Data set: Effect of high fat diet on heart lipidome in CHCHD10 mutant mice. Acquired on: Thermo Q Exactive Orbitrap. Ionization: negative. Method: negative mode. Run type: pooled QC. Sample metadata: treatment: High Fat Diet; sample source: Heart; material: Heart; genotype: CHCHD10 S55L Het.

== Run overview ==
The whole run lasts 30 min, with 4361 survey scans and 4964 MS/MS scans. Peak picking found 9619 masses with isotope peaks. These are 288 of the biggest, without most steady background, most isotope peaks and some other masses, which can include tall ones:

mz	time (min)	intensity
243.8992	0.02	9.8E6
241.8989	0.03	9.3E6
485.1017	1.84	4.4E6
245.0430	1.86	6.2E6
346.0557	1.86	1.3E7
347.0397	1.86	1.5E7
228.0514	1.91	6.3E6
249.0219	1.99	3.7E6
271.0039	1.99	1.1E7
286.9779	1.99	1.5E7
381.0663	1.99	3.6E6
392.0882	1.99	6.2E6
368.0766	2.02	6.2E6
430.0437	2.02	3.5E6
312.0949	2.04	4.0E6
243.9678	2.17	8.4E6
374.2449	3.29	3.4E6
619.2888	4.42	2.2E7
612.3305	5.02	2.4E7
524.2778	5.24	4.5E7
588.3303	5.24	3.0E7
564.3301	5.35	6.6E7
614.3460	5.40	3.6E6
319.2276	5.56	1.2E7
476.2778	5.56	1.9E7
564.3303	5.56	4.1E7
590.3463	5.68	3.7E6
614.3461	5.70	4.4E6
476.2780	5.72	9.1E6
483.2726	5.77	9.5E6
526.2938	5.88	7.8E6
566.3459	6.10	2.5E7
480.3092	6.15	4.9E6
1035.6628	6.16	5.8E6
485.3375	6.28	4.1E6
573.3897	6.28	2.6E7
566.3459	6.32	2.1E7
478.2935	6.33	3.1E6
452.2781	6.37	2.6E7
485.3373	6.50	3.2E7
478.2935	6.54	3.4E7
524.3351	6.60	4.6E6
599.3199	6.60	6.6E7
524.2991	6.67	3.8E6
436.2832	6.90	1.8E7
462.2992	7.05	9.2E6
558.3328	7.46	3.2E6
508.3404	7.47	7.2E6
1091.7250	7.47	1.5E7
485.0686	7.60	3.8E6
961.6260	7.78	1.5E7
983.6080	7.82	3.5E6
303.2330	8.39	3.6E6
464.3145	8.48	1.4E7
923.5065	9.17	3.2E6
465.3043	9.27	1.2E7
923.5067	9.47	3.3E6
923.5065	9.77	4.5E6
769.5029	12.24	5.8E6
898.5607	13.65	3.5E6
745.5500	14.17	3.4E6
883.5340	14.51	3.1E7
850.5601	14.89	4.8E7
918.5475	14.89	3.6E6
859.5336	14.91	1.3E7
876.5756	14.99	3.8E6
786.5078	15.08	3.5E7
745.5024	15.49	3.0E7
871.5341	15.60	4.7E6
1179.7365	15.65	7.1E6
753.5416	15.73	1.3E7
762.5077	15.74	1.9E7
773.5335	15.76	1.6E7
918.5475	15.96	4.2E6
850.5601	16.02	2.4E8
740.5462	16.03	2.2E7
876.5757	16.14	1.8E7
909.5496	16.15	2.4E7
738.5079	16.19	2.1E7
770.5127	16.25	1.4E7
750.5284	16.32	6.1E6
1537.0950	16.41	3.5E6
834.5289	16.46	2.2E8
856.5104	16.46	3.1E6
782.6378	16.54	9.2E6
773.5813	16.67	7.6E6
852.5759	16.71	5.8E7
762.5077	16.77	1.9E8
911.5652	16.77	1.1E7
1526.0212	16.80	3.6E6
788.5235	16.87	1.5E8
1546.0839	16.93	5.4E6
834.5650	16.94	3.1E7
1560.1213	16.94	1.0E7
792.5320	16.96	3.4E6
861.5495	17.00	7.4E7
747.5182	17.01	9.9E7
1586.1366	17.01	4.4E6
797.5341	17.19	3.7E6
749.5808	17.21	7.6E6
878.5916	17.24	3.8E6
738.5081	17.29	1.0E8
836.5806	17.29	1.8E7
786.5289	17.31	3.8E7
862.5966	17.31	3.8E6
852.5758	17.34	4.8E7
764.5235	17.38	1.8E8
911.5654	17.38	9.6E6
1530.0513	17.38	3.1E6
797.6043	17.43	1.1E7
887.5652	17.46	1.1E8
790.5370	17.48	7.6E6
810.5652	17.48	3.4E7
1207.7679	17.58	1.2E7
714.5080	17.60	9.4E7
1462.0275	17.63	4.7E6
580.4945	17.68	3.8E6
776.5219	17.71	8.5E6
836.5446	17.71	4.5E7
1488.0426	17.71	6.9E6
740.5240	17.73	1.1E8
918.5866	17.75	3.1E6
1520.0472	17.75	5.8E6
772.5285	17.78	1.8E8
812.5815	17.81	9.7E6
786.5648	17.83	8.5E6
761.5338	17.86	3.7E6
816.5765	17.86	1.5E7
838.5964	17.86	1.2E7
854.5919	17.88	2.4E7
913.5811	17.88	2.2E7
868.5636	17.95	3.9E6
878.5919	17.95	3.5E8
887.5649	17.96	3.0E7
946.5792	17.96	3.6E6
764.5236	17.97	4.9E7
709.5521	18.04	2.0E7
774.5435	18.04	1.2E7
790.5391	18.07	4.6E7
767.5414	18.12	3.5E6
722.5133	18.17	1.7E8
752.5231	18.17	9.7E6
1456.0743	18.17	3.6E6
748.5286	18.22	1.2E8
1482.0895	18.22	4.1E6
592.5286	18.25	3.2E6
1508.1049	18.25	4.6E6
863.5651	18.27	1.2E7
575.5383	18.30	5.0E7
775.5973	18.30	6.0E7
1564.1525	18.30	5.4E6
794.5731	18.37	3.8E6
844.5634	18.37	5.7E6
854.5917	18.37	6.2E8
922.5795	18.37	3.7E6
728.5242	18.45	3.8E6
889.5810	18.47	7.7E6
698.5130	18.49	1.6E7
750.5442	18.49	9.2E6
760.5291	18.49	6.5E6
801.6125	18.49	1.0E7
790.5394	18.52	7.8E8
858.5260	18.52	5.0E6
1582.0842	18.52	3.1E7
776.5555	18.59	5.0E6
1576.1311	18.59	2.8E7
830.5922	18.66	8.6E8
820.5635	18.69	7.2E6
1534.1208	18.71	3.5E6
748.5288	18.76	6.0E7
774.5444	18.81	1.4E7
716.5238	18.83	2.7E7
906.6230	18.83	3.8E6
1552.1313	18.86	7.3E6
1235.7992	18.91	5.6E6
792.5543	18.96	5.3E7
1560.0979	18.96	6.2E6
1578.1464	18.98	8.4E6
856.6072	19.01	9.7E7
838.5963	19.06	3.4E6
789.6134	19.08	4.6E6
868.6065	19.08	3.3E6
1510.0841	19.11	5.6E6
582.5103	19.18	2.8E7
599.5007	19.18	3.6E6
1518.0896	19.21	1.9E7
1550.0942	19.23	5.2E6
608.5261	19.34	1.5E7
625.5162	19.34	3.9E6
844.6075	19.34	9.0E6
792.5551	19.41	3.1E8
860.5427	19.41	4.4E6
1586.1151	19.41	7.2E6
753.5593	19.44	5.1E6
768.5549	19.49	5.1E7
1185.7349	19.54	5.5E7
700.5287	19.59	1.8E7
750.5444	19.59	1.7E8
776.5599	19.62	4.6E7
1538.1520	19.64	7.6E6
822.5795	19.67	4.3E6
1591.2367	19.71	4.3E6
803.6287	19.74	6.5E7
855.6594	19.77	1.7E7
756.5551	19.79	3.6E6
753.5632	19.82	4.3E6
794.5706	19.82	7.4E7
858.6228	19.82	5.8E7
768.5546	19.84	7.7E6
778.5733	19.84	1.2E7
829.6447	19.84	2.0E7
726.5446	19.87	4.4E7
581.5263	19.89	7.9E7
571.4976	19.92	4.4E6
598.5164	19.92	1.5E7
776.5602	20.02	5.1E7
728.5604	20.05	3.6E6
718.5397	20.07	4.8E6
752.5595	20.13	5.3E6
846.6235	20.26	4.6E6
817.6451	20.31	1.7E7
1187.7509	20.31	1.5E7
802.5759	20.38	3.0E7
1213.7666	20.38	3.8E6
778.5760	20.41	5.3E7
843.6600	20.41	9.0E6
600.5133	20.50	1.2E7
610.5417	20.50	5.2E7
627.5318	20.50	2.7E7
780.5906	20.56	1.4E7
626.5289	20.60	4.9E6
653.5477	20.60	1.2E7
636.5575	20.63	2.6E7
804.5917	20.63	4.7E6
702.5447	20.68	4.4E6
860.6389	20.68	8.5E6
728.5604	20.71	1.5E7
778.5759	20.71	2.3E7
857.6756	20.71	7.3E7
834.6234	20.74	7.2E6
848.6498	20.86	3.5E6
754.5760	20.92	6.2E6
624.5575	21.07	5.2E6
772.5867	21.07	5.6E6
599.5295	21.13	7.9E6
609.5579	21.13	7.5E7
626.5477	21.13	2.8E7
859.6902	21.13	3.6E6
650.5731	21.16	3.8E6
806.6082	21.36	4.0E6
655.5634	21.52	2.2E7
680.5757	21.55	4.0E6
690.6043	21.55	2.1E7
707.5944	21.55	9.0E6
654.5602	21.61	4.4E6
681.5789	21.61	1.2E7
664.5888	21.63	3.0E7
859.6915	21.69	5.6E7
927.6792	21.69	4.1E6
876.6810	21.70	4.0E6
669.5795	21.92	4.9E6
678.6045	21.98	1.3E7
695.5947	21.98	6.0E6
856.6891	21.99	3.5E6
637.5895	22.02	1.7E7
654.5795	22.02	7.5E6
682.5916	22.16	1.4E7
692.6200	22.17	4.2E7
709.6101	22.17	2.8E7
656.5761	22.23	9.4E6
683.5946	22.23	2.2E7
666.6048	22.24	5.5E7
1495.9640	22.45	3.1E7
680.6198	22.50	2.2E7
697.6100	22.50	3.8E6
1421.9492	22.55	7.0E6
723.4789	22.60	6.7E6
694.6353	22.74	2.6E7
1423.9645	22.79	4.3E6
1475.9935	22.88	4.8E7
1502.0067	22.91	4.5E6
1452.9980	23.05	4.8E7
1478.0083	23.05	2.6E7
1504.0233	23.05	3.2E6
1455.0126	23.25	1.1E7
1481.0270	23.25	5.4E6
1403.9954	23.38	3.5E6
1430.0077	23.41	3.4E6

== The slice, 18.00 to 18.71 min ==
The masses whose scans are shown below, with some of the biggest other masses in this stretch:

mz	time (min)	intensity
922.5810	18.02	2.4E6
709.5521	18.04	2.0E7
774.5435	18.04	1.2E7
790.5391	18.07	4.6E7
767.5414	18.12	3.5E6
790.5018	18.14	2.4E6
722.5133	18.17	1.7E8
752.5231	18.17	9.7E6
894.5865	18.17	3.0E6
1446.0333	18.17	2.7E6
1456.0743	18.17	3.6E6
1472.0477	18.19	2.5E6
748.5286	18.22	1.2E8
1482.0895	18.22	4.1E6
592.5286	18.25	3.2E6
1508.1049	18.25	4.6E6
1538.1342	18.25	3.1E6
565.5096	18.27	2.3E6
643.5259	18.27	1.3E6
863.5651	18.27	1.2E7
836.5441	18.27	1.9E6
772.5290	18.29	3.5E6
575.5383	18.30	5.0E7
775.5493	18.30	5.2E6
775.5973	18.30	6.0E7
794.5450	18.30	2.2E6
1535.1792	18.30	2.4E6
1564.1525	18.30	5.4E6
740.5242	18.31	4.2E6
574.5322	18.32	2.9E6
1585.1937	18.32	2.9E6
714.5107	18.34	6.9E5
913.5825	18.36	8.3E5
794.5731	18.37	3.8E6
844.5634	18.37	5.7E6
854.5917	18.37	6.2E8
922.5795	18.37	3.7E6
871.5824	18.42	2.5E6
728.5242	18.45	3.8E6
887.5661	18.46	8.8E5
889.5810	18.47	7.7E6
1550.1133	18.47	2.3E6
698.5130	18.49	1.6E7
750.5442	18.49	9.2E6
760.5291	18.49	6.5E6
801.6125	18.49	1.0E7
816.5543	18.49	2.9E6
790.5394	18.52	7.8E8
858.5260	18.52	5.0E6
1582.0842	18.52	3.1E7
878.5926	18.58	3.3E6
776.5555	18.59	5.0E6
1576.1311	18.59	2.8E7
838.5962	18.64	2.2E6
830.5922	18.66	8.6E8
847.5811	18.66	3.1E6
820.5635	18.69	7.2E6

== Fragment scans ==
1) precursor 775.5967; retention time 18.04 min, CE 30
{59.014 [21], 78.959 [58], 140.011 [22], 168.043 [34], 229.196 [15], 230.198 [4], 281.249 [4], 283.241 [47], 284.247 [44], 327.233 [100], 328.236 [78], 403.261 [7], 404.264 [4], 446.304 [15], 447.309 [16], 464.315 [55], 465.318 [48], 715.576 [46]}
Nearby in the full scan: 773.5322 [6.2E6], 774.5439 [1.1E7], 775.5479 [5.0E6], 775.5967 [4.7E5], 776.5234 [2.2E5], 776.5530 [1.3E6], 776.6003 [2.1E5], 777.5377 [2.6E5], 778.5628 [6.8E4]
Tentatively the lipid PE-Cer 39:1;O2 (C41H83N2O6P, [M+HCOO]-). The spectrum may be mixed.
Peaks: m/z 715.576 C40H80N2O6P- (loss of C2H4O2); m/z 464.315 C23H47NO6P-; m/z 446.304 C23H45NO5P-; m/z 327.233 C22H31O2-; m/z 281.249 C18H33O2-; m/z 229.196 C17H25-; m/z 168.043 C4H11NO4P-; m/z 140.011 C2H7NO4P-; m/z 78.959 O3P-; m/z 59.014 C2H3O2-

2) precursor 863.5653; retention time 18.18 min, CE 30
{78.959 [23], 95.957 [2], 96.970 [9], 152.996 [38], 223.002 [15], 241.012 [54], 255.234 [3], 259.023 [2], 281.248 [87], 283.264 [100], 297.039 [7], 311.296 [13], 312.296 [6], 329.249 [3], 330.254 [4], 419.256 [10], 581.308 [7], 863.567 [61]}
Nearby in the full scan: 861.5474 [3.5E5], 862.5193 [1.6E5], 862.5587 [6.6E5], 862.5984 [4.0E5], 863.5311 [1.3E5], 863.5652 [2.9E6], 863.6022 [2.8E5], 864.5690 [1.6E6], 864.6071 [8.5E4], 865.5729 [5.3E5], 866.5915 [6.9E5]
Level 3: PI 18:0_18:1 | C45H85O13P | [M-H]-.
Peaks: m/z 863.567 precursor; m/z 581.308 C27H50O11P-; m/z 419.256 C21H40O6P-; m/z 311.296 C20H39O2-; m/z 297.039 C9H14O9P-; m/z 283.264 C18H35O2-; m/z 281.248 C18H33O2-; m/z 241.012 C6H10O8P-; m/z 223.002 C6H8O7P-; m/z 152.996 C3H6O5P-; m/z 96.970 H2O4P-; m/z 78.959 O3P-

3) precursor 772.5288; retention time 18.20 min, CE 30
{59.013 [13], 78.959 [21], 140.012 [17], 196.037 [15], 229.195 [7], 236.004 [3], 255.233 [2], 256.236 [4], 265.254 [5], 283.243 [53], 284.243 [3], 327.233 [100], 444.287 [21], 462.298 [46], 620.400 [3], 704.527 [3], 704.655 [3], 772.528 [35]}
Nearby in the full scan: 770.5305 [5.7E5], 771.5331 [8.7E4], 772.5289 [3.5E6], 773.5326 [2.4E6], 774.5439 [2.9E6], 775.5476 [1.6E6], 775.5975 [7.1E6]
The ion is C45H75NO7P-.
Peaks: m/z 772.528 precursor; m/z 462.298 C23H45NO6P-; m/z 327.233 C22H31O2-; m/z 283.243 C21H31-; m/z 265.254 C18H33O-; m/z 196.037 C5H11NO5P-; m/z 140.012 C2H7NO4P-; m/z 78.959 O3P-; m/z 59.013 C2H3O2-

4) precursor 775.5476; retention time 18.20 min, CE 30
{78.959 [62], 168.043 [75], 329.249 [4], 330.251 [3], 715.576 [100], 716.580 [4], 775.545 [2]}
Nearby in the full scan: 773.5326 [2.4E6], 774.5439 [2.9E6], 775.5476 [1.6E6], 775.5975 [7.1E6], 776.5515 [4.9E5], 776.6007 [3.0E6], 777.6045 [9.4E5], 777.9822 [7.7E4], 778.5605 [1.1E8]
Ion formula probably C45H77NO7P-. The selected precursor is its M+1 isotope peak. The spectrum may be mixed.

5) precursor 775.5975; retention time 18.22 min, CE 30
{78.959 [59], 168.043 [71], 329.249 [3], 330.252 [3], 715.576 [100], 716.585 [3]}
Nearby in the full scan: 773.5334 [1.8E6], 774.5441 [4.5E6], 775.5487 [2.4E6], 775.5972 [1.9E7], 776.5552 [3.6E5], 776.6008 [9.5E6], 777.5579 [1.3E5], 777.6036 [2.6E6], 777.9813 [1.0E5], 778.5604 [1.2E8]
Lipid: SM 36:1;O2 (C41H83N2O6P, [M+HCOO]-).
Peaks: m/z 715.576 C40H80N2O6P- (loss of C2H4O2); m/z 168.043 C4H11NO4P-; m/z 78.959 O3P-

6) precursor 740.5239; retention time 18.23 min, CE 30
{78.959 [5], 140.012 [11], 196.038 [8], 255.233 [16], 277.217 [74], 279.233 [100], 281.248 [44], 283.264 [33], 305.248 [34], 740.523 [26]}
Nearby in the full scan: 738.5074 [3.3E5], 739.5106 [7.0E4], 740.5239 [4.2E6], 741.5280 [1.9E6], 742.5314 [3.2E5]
[M-H]- of PE 36:3, C41H76NO8P (rule-based lipid annotation). Only the total of carbons and double bonds is known.
Peaks: m/z 740.523 precursor; m/z 305.248 C20H33O2-; m/z 283.264 C18H35O2-; m/z 281.248 C18H33O2-; m/z 279.233 C18H31O2-; m/z 277.217 C18H29O2-; m/z 255.233 C16H31O2-; m/z 196.038 C5H11NO5P-; m/z 140.012 C2H7NO4P-; m/z 78.959 O3P-

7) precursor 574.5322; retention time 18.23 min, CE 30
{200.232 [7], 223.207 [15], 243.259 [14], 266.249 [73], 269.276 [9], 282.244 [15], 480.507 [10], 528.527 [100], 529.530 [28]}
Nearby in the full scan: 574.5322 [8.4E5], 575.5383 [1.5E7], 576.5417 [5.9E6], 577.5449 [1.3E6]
Mass differences fit CH2O2 to 528.527. Formula: undetermined. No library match.

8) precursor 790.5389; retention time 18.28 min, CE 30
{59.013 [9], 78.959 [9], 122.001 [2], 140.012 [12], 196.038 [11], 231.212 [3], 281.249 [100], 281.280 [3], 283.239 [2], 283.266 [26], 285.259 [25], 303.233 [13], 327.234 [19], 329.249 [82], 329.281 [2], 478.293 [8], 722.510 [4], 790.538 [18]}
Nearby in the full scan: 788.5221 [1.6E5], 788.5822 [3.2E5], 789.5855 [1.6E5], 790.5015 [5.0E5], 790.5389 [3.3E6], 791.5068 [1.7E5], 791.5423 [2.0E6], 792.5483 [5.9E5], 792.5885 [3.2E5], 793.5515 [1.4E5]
PE 18:1_22:5, C45H78NO8P, [M-H]-; phosphatidylethanolamine by its class-specific fragments.
Peaks: m/z 790.538 precursor; m/z 478.293 C23H45NO7P-; m/z 329.249 C22H33O2-; m/z 327.234 C22H31O2-; m/z 303.233 C20H31O2-; m/z 285.259 C21H33-; m/z 281.249 C18H33O2-; m/z 196.038 C5H11NO5P-; m/z 140.012 C2H7NO4P-; m/z 78.959 O3P-; m/z 59.013 C2H3O2-

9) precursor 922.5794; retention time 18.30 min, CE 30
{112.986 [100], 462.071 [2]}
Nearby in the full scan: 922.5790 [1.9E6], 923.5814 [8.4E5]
The ion is C48H86NNaO12P-. Another ion of the same compound would help confirm this.
Peaks: m/z 112.986 C2H2NaO4-

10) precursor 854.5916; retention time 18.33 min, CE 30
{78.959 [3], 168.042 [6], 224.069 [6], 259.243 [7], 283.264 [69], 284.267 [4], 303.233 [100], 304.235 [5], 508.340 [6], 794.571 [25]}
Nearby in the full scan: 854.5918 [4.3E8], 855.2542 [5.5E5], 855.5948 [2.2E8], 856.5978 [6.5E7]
[M+HCOO]- of PC 18:0_20:4, C46H84NO8P (rule-based lipid annotation).
Peaks: m/z 794.571 C45H81NO8P- (loss of C2H4O2); m/z 508.340 C25H51NO7P-; m/z 303.233 C20H31O2-; m/z 283.264 C18H35O2-; m/z 259.243 C19H31-; m/z 224.069 C7H15NO5P-; m/z 168.042 C4H11NO4P-

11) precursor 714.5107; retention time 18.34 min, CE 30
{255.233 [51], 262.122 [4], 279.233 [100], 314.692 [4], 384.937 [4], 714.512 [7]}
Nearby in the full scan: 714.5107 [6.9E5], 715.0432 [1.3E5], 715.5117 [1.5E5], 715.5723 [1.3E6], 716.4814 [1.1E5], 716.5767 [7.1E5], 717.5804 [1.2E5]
Likely formula C39H74NO8P ([M-H]-, ion C39H73NO8P-). A better scan would help confirm this.
Peaks: m/z 714.512 precursor; m/z 279.233 C18H31O2-; m/z 262.122 C11H21NO4P-; m/z 255.233 C16H31O2-

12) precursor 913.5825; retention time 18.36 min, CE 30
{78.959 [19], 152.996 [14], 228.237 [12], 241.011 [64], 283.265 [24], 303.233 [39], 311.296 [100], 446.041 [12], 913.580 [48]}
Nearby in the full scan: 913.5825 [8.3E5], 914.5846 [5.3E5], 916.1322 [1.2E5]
The fragments point to phosphatidylinositol: PI 20:0_20:4, C49H87O13P, [M-H]-.
Peaks: m/z 913.580 precursor; m/z 311.296 C20H39O2-; m/z 303.233 C20H31O2-; m/z 241.011 C6H10O8P-; m/z 152.996 C3H6O5P-; m/z 78.959 O3P-

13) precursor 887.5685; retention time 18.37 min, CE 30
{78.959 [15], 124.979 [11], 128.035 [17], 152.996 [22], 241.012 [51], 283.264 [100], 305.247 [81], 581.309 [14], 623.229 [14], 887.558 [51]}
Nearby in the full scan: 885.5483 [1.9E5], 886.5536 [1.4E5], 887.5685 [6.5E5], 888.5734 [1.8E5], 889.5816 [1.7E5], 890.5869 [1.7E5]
phosphatidylinositol; PI 18:0_20:3; C47H85O13P; [M-H]-.
Peaks: m/z 887.558 precursor; m/z 581.309 C27H50O11P-; m/z 283.264 C18H35O2-; m/z 241.012 C6H10O8P-; m/z 152.996 C3H6O5P-; m/z 78.959 O3P-

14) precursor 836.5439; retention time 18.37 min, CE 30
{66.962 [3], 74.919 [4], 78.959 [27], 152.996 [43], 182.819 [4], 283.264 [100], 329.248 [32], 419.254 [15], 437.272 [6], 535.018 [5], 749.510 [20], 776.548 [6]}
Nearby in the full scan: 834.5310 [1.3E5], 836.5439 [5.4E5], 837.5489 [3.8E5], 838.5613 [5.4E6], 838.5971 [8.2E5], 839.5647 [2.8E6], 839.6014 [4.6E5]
phosphatidylserine; PS 18:0_22:5; C46H80NO10P; [M-H]-. Double-bond positions are not determined.
Peaks: m/z 749.510 C43H74O8P- (loss of C3H5NO2); m/z 329.248 C22H33O2-; m/z 283.264 C18H35O2-; m/z 152.996 C3H6O5P-; m/z 78.959 O3P-

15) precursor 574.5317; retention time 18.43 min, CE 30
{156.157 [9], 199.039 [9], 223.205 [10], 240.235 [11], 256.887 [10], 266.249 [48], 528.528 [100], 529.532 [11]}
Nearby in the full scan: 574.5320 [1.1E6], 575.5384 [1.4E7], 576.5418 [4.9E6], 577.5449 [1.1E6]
Formula: undetermined. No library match.

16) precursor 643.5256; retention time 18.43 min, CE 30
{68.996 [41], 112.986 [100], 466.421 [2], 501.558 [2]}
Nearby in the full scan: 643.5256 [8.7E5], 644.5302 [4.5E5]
Reads as inorganic or metal-containing ion.

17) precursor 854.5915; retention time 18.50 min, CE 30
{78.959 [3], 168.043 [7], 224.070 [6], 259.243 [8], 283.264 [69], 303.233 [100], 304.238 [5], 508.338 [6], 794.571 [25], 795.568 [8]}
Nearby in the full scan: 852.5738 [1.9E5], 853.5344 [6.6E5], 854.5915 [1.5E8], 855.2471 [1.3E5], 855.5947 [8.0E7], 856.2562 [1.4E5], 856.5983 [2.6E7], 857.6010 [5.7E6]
Level 3: PC 18:0_20:4 | C46H84NO8P | [M+HCOO]-.
Peaks: m/z 794.571 C45H81NO8P- (loss of C2H4O2); m/z 303.233 C20H31O2-; m/z 283.264 C18H35O2-; m/z 259.243 C19H31-; m/z 224.070 C7H15NO5P-; m/z 168.043 C4H11NO4P-

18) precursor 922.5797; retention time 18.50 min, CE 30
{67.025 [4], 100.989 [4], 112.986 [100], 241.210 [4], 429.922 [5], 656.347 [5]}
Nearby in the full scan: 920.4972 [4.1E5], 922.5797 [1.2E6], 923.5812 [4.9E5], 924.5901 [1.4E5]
Comes out with scan 10, and together they fit one molecule, C46H84NO8P, as [M+HCOO]- there and [M+HCOO+HCOONa]- here. That would make the ion C48H86NNaO12P-.
Peaks: m/z 112.986 C2H2NaO4-

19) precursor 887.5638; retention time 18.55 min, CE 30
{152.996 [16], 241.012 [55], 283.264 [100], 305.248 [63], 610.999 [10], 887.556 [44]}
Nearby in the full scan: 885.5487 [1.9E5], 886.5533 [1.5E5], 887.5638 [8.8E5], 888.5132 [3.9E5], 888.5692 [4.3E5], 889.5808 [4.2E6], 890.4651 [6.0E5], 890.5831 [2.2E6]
PI 18:0_20:3, C47H85O13P, [M-H]-; phosphatidylinositol by its class-specific fragments.
Peaks: m/z 887.556 precursor; m/z 305.248 C20H33O2-; m/z 283.264 C18H35O2-; m/z 241.012 C6H10O8P-; m/z 152.996 C3H6O5P-

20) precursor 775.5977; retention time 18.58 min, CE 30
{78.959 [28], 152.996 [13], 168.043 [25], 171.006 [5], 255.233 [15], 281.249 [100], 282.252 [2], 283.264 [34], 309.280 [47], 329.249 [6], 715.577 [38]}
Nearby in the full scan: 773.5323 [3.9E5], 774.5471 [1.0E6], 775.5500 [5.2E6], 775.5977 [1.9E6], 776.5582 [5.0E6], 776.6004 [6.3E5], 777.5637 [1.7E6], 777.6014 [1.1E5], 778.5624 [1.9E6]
Likely the lipid SM 36:1;O2 (C41H83N2O6P, [M+HCOO]-). The spectrum may be mixed.
Peaks: m/z 715.577 C40H80N2O6P- (loss of C2H4O2); m/z 329.249 C22H33O2-; m/z 309.280 C20H37O2-; m/z 283.264 C18H35O2-; m/z 281.249 C18H33O2-; m/z 255.233 C16H31O2-; m/z 171.006 C3H8O6P-; m/z 168.043 C4H11NO4P-; m/z 152.996 C3H6O5P-; m/z 78.959 O3P-

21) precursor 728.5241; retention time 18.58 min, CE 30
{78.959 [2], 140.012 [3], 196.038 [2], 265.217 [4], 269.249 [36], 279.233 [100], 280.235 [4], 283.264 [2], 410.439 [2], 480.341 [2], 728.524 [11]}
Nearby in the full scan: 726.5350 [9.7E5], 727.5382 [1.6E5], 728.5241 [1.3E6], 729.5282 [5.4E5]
phosphatidylethanolamine; PE 17:0_18:2; C40H76NO8P; [M-H]-.
Peaks: m/z 728.524 precursor; m/z 279.233 C18H31O2-; m/z 269.249 C17H33O2-; m/z 265.217 C17H29O2-

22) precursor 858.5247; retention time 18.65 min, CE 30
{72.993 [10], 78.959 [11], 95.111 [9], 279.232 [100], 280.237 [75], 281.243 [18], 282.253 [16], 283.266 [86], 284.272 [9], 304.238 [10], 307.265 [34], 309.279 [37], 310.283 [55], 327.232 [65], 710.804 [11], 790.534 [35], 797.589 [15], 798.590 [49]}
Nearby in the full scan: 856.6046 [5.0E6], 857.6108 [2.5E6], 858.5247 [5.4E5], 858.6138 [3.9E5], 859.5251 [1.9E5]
This mass peaks at the same time as that of scan 8, and the two masses fit one molecule, C45H78NO8P, as [M-H]- there and [M-H+HCOONa]- here. The ion is then C46H78NNaO10P-.

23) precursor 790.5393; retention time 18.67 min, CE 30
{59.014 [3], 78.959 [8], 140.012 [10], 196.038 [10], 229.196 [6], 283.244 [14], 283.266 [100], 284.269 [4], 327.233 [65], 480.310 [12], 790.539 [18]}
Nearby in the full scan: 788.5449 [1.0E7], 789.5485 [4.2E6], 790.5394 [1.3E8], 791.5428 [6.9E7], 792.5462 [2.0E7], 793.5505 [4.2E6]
The ion is C45H77NO8P-.
Peaks: m/z 790.539 precursor; m/z 480.310 C23H47NO7P-; m/z 327.233 C22H31O2-; m/z 229.196 C17H25-; m/z 196.038 C5H11NO5P-; m/z 140.012 C2H7NO4P-; m/z 78.959 O3P-

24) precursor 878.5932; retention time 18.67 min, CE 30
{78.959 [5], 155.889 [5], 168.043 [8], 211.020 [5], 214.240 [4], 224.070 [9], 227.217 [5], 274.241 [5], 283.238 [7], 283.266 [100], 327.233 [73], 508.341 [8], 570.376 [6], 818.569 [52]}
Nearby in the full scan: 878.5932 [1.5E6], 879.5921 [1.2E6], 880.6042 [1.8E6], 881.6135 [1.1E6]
The ion is C49H85NO10P-. Class: Glycerophospholipids.
Peaks: m/z 818.569 C47H81NO8P- (loss of C2H4O2); m/z 570.376 C27H57NO9P-; m/z 508.341 C25H51NO7P-; m/z 327.233 C22H31O2-; m/z 224.070 C7H15NO5P-; m/z 168.043 C4H11NO4P-; m/z 78.959 O3P-

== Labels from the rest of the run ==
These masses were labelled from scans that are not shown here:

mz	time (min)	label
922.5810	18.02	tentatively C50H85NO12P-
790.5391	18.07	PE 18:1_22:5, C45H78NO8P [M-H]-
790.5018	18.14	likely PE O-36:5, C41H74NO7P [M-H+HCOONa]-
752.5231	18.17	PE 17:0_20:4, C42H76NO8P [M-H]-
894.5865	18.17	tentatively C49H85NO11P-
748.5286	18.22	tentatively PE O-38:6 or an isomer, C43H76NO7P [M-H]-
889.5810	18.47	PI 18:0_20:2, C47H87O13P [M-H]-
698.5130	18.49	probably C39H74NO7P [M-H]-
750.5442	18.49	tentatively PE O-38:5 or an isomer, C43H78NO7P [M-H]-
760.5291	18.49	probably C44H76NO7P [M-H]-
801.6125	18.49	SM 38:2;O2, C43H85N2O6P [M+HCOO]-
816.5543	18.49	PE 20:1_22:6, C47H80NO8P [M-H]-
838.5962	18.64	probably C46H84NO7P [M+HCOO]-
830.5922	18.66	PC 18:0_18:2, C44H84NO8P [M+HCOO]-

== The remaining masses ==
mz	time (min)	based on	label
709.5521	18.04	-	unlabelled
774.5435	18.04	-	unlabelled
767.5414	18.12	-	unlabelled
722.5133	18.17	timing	probably [M-H]- of the molecule that gives 790.5018 (likely PE O-36:5)
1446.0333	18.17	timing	probably [2M-H]- of the molecule that gives 790.5018 (likely PE O-36:5)
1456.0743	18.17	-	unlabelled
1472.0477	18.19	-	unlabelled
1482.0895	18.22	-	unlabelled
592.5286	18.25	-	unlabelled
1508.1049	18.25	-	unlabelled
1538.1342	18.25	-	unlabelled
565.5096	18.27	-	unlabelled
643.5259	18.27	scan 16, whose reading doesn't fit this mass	unlabelled
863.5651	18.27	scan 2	PI 18:0_18:1, C45H85O13P [M-H]-
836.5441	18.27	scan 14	PS 18:0_22:5, C46H80NO10P [M-H]-
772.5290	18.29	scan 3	C45H75NO7P-
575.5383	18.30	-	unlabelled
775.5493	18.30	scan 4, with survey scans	probably an isotope peak of 774.5445
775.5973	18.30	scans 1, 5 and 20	SM 36:1;O2, C41H83N2O6P [M+HCOO]-
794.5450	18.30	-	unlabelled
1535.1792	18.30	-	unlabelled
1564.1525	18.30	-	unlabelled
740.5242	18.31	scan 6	PE 36:3, C41H76NO8P [M-H]-
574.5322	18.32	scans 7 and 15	unlabelled
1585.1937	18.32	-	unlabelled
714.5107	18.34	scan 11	probably C39H74NO8P [M-H]-
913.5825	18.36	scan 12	PI 20:0_20:4, C49H87O13P [M-H]-
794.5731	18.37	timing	probably an in-source fragment of the molecule that gives 854.5917 (PC 18:0_20:4)
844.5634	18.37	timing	probably [M+Cl]- of the molecule that gives 854.5917 (PC 18:0_20:4)
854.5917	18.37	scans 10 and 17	PC 18:0_20:4, C46H84NO8P [M+HCOO]-
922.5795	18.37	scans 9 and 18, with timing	probably [M+HCOO+HCOONa]- of the molecule that gives 854.5917 (PC 18:0_20:4)
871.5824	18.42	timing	probably [M+NO3]- of the molecule that gives 854.5917 (PC 18:0_20:4)
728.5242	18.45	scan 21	PE 17:0_18:2, C40H76NO8P [M-H]-
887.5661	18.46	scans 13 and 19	PI 18:0_20:3, C47H85O13P [M-H]-
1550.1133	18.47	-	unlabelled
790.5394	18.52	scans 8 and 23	PE 18:1_22:5, C45H78NO8P [M-H]-
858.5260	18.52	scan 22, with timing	probably [M-H+HCOONa]- of the molecule that gives 790.5394 (PE 18:1_22:5)
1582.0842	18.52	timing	probably [2M-H]- of the molecule that gives 790.5394 (PE 18:1_22:5)
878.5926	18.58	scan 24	C49H85NO10P-
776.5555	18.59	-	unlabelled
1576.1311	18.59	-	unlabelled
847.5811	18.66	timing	probably [M+NO3]- of the molecule that gives 830.5922 (PC 18:0_18:2)
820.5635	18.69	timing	probably [M+Cl]- of the molecule that gives 830.5922 (PC 18:0_18:2)

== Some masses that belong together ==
- At 18.14 min, 3 masses probably come from one molecule, likely PE O-36:5 (C41H74NO7P): 790.5018 [M-H+HCOONa]-, 722.5133 [M-H]- and 1446.0333 [2M-H]-.
- At 18.37 min, 5 masses probably come from one molecule, PC 18:0_20:4 (C46H84NO8P): 854.5917 [M+HCOO]-, 844.5634 [M+Cl]-, 871.5824 [M+NO3]-, 922.5795 [M+HCOO+HCOONa]- and 794.5731 fragment.
- At 18.52 min, 3 masses probably come from one molecule, PE 18:1_22:5 (C45H78NO8P): 790.5394 [M-H]-, 858.5260 [M-H+HCOONa]- and 1582.0842 [2M-H]-.
- At 18.66 min, 3 masses probably come from one molecule, PC 18:0_18:2 (C44H84NO8P): 830.5922 [M+HCOO]-, 820.5635 [M+Cl]- and 847.5811 [M+NO3]-.